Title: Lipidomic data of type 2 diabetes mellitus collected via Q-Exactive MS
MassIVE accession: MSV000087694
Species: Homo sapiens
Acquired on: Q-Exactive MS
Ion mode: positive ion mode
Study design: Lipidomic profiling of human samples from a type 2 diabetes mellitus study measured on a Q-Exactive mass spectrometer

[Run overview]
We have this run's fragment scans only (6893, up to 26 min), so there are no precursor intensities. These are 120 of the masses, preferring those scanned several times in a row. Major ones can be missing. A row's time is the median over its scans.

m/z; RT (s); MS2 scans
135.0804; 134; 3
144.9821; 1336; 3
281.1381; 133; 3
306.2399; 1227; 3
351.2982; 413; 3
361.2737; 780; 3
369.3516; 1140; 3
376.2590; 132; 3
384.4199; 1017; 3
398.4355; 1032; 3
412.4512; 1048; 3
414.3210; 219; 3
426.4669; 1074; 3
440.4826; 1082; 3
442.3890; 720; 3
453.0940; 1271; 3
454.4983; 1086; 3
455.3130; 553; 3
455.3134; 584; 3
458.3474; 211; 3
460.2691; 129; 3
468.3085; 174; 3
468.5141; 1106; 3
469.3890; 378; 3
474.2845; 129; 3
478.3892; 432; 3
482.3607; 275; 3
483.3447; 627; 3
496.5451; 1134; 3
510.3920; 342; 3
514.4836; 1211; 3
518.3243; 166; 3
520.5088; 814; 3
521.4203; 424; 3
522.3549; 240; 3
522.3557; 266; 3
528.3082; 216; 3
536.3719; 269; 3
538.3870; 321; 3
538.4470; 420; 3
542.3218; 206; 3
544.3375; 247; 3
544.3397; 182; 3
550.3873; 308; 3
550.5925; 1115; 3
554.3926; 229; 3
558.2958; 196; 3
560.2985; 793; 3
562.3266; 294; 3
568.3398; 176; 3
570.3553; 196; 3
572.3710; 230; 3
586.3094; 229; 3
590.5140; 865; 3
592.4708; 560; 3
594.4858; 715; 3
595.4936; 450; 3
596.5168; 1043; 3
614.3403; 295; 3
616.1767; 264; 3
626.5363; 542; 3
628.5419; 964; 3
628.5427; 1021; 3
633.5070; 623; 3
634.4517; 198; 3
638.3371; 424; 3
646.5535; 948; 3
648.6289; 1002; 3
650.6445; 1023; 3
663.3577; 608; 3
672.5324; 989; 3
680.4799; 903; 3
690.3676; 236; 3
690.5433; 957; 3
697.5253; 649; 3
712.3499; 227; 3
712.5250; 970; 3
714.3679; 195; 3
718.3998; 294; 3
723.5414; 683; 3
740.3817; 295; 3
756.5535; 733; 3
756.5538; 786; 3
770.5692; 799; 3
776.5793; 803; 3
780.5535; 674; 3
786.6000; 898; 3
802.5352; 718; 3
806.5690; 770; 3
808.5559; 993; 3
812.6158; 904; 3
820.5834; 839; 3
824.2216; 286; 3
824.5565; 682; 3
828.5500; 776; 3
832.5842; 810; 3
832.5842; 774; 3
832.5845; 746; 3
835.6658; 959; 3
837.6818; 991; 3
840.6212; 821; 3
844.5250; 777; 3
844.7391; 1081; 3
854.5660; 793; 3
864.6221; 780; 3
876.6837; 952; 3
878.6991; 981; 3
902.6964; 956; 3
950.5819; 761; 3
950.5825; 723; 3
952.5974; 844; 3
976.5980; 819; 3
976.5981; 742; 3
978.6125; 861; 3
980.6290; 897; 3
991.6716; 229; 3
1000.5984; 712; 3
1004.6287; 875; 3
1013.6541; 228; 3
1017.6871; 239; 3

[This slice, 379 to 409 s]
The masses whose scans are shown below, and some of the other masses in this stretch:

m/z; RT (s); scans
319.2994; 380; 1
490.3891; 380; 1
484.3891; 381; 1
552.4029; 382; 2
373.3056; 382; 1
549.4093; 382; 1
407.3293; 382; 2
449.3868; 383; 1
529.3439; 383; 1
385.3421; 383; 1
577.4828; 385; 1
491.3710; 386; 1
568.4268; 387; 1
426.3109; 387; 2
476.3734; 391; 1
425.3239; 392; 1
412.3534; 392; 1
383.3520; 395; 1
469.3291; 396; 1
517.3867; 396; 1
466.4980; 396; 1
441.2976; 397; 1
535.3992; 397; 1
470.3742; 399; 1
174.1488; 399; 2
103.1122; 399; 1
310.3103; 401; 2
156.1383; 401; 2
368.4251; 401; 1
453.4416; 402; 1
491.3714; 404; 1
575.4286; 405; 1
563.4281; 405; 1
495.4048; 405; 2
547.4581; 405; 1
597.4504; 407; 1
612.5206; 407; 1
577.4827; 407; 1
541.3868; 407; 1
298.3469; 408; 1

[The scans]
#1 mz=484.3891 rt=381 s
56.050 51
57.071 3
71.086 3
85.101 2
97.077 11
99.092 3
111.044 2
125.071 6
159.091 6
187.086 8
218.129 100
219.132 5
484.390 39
Small ions: 125.071 C6H9N2O+, 97.077 C5H9N2+. No formula scored well. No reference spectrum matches.

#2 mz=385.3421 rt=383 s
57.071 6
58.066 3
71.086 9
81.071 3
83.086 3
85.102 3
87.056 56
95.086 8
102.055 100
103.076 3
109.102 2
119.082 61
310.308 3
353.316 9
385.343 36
Likely formula C22H44N2O3 ([M+H]+, ion C22H45N2O3+). Confidence 0.84.
Peaks: 57.071 C4H9+; 71.086 C5H11+; 87.056 C3H7N2O+; 95.086 C7H11+; 102.055 C4H8NO2+; 119.082 C4H11N2O2+; 353.316 C21H41N2O2+ loss of CH4O; 385.343 C22H45N2O3+ precursor

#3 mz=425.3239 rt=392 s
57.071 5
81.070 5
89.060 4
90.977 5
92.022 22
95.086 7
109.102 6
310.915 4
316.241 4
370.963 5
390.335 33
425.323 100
Small ions: 109.102 C8H13+, 95.086 C7H11+, 89.060 C4H9O2+, 81.070 C6H9+, 57.071 C4H9+. No formula scored well. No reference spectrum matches.

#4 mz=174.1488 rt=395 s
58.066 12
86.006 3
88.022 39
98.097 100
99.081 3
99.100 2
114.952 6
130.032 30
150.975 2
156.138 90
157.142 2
Ion formula C9H20NO2+; adduct and structure open. Confidence 1.00.
Peaks: 58.066 C3H8N+; 98.097 C6H12N+ loss of C3H8O2; 156.138 C9H18NO+ loss of H2O

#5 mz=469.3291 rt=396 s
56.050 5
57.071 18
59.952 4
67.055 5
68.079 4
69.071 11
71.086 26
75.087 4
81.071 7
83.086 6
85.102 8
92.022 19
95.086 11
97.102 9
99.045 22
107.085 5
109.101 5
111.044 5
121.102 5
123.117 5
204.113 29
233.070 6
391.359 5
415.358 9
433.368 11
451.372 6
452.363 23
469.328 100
Small ions: 123.117 C9H15+, 121.102 C9H13+, 111.044 C6H7O2+, 109.101 C8H13+, 107.085 C8H11+, 99.045 C5H7O2+, 97.102 C7H13+, 95.086 C7H11+, 85.102 C6H13+, 83.086 C6H11+, 81.071 C6H9+, 71.086 C5H11+, 69.071 C5H9+, 67.055 C5H7+, 56.050 C3H6N+. No formula scored well. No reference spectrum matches.

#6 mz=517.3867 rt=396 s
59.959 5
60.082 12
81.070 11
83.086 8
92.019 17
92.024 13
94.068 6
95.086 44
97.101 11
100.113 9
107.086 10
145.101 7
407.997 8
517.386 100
Best ion formula, uncertain: C30H54NaO5+. Another ion of the same compound would help confirm this. Confidence 0.64.
Peaks: 81.070 C6H9+; 83.086 C6H11+; 95.086 C7H11+; 97.101 C7H13+; 107.086 C8H11+; 145.101 C11H13+; 517.386 C30H54NaO5+ precursor

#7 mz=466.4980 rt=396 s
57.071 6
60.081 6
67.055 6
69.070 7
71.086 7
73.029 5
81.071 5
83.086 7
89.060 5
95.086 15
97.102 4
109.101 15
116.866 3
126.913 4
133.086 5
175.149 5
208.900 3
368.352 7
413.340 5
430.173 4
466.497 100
Best ion formula, uncertain: C31H64NO+. Confidence 0.82.
Candidates for C31H63NO [M+H]+, with the chance of each: 2-aminohentriacont-3-en-1-ol, CCCCCCCCCCCCCCCCCCCCCCCCCCCC=CC(N)CO, p=8%; 1-aminohentriacont-3-en-2-ol, CCCCCCCCCCCCCCCCCCCCCCCCCCCC=CC(O)CN, p=7%; hentriacontanamide, CCCCCCCCCCCCCCCCCCCCCCCCCCCCCCC(N)=O, p=5%; something else, p=80%
Peaks: 57.071 C4H9+; 60.081 C3H10N+; 67.055 C5H7+; 69.070 C5H9+; 71.086 C5H11+; 81.071 C6H9+; 83.086 C6H11+; 95.086 C7H11+; 97.102 C7H13+; 109.101 C8H13+; 466.497 C31H64NO+ precursor

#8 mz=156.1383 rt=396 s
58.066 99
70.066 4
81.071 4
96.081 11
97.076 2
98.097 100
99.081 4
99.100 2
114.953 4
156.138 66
[M+H]+ of C9H17NO; best candidate, uncertain: Triacetonamine, CC1(C)CC(=O)CC(C)(C)N1. Confidence 0.66.
Candidates for C9H17NO [M+H]+, with the chance of each: Triacetonamine, CC1(C)CC(=O)CC(C)(C)N1, p=66%; something else, p=34%
Peaks: 58.066 C3H8N+ loss of C6H10O; 81.071 C6H9+ loss of C3H9NO; 96.081 C6H10N+ loss of C3H8O; 98.097 C6H12N+ loss of C3H6O; 99.081 C6H11O+ loss of C3H7N; 156.138 C9H18NO+ precursor

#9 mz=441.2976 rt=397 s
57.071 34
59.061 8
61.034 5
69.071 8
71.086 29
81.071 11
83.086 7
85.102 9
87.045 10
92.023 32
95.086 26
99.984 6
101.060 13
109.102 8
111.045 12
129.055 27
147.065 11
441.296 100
Small ions: 129.055 C6H9O3+, 111.045 C6H7O2+, 109.102 C8H13+, 101.060 C5H9O2+, 95.086 C7H11+, 87.045 C4H7O2+, 85.102 C6H13+, 83.086 C6H11+, 81.071 C6H9+, 71.086 C5H11+, 69.071 C5H9+, 57.071 C4H9+. No formula scored well. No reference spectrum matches.

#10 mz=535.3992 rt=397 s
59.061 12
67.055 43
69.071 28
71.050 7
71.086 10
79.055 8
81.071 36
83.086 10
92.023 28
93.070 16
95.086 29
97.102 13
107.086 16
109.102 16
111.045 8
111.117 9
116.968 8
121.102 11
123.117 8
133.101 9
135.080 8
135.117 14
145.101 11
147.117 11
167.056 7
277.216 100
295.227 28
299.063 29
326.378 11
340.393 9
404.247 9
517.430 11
Best ion formula, uncertain: C32H55O6+. Confidence 0.74.
Peaks: 67.055 C5H7+; 69.071 C5H9+; 71.050 C4H7O+; 71.086 C5H11+; 79.055 C6H7+; 81.071 C6H9+; 83.086 C6H11+; 93.070 C7H9+; 95.086 C7H11+; 97.102 C7H13+; 107.086 C8H11+; 109.102 C8H13+; 111.117 C8H15+; 121.102 C9H13+; 123.117 C9H15+; 133.101 C10H13+; 135.117 C10H15+; 145.101 C11H13+; 147.117 C11H15+; 167.056 C5H11O6+; 295.227 C18H31O3+

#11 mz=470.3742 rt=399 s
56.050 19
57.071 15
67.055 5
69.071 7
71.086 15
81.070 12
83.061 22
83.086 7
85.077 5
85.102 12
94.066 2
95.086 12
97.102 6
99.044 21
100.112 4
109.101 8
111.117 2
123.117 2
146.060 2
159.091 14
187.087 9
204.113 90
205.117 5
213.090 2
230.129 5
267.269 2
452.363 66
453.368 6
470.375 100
Likely N-(1,5-dimethyl-3-oxo-2-phenylpyrazol-4-yl)octadecanamide, CCCCCCCCCCCCCCCCCC(=O)Nc1c(C)n(C)n(-c2ccccc2)c1=O or a close isomer (C29H47N3O2, [M+H]+). Confidence 0.74. Class: Azoles.
Peaks: 56.050 C3H6N+; 57.071 C4H9+; 67.055 C5H7+; 69.071 C5H9+; 71.086 C5H11+; 81.070 C6H9+; 83.061 C4H7N2+; 83.086 C6H11+; 85.077 C4H9N2+; 85.102 C6H13+; 95.086 C7H11+; 97.102 C7H13+; 99.044 C5H7O2+; 100.112 C6H14N+; 109.101 C8H13+; 159.091 C10H11N2+; 187.087 C11H11N2O+; 204.113 C11H14N3O+; 230.129 C13H16N3O+; 452.363 C29H46N3O+ loss of H2O; 470.375 C29H48N3O2+ precursor

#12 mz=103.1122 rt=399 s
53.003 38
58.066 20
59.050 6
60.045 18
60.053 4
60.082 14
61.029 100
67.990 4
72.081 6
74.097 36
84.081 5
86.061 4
Small ions: 74.097 C4H12N+, 72.081 C4H10N+. No formula scored well. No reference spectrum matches.

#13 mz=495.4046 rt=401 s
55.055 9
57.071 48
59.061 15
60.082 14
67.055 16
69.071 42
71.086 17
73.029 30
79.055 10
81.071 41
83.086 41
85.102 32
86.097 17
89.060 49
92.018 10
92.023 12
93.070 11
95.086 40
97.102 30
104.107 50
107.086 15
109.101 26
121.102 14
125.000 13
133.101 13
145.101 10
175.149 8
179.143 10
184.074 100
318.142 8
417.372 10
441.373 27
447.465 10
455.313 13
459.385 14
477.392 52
Precursor loses 2 H2O to 459.385. Small ions: 145.101 C11H13+, 133.101 C10H13+, 121.102 C9H13+, 109.101 C8H13+, 107.086 C8H11+, 104.107 C5H14NO+, 97.102 C7H13+, 95.086 C7H11+, 93.070 C7H9+, 89.060 C4H9O2+, 86.097 C5H12N+, 85.102 C6H13+, 83.086 C6H11+, 81.071 C6H9+, 79.055 C6H7+, 73.029 C3H5O2+, 69.071 C5H9+, 67.055 C5H7+. No formula scored well. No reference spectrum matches.

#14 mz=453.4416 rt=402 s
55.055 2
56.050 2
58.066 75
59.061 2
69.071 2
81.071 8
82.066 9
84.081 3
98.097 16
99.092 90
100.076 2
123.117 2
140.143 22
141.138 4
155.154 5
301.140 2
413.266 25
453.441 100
Small ions: 140.143 C9H18N+, 99.092 C5H11N2+, 98.097 C6H12N+, 82.066 C5H8N+, 81.071 C6H9+. No formula scored well. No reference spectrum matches.

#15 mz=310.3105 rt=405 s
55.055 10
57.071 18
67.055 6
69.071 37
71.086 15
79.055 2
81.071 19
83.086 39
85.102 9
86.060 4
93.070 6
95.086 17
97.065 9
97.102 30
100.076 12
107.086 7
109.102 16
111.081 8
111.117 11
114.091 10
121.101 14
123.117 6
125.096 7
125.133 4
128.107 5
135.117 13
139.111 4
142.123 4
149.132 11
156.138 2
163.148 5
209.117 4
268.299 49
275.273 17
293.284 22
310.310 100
Ion formula C20H40NO+; adduct and structure open. Confidence 0.99.
Peaks: 55.055 C4H7+; 57.071 C4H9+; 67.055 C5H7+; 69.071 C5H9+; 71.086 C5H11+; 79.055 C6H7+; 81.071 C6H9+; 83.086 C6H11+; 85.102 C6H13+; 86.060 C4H8NO+; 93.070 C7H9+; 95.086 C7H11+; 97.065 C6H9O+; 97.102 C7H13+; 100.076 C5H10NO+; 107.086 C8H11+; 109.102 C8H13+; 111.081 C7H11O+; 111.117 C8H15+; 114.091 C6H12NO+; 121.101 C9H13+; 123.117 C9H15+; 125.096 C8H13O+; 125.133 C9H17+; 128.107 C7H14NO+; 135.117 C10H15+; 139.111 C9H15O+; 142.123 C8H16NO+; 149.132 C11H17+; 156.138 C9H18NO+; 163.148 C12H19+; 293.284 C20H37O+ loss of NH3; 310.310 C20H40NO+ precursor

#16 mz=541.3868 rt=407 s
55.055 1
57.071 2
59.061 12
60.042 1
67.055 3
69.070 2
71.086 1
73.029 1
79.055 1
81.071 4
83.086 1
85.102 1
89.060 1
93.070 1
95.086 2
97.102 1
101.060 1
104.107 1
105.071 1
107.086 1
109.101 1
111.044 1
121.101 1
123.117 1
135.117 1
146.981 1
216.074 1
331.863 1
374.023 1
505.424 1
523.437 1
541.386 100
Small ions: 135.117 C10H15+, 123.117 C9H15+, 121.101 C9H13+, 111.044 C6H7O2+, 109.101 C8H13+, 107.086 C8H11+, 105.071 C8H9+, 104.107 C5H14NO+, 101.060 C5H9O2+, 97.102 C7H13+, 95.086 C7H11+, 93.070 C7H9+, 89.060 C4H9O2+, 85.102 C6H13+, 83.086 C6H11+, 81.071 C6H9+, 79.055 C6H7+, 73.029 C3H5O2+, 71.086 C5H11+, 69.070 C5H9+, 55.055 C4H7+. No formula scored well. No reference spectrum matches.

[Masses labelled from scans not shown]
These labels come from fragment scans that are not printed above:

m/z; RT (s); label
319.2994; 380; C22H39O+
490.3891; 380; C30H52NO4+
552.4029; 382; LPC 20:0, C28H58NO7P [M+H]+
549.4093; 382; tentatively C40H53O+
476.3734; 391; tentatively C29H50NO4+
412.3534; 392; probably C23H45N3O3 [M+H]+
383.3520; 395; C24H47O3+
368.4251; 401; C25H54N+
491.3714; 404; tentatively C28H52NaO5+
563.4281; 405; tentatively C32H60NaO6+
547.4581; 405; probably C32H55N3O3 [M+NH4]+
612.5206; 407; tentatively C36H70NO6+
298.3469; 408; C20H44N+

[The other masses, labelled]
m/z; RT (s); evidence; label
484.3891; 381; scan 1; not assigned
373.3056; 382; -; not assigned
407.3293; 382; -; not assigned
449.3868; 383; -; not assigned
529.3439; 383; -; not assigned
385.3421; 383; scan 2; probably C22H44N2O3 [M+H]+
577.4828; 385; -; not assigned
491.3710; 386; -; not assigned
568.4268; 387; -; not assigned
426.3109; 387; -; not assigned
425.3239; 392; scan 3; not assigned
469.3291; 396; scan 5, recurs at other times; not assigned (perhaps background, or a peak's tail)
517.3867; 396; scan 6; tentatively C30H54NaO5+
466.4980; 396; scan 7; tentatively C31H64NO+
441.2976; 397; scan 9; not assigned
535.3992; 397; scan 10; tentatively C32H55O6+
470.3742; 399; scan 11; likely N-(1,5-dimethyl-3-oxo-2-phenylpyrazol-4-yl)octadecanamide or an isomer, C29H47N3O2 [M+H]+
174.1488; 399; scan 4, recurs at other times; C9H20NO2+ (perhaps background, or a peak's tail)
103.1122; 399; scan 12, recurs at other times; not assigned (perhaps background, or a peak's tail)
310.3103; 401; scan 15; C20H40NO+
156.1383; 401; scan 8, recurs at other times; tentatively Triacetonamine, C9H17NO [M+H]+, usually a lab contaminant (perhaps background, or a peak's tail)
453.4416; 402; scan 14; not assigned
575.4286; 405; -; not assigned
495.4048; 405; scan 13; not assigned
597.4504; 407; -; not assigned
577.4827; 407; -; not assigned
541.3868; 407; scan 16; not assigned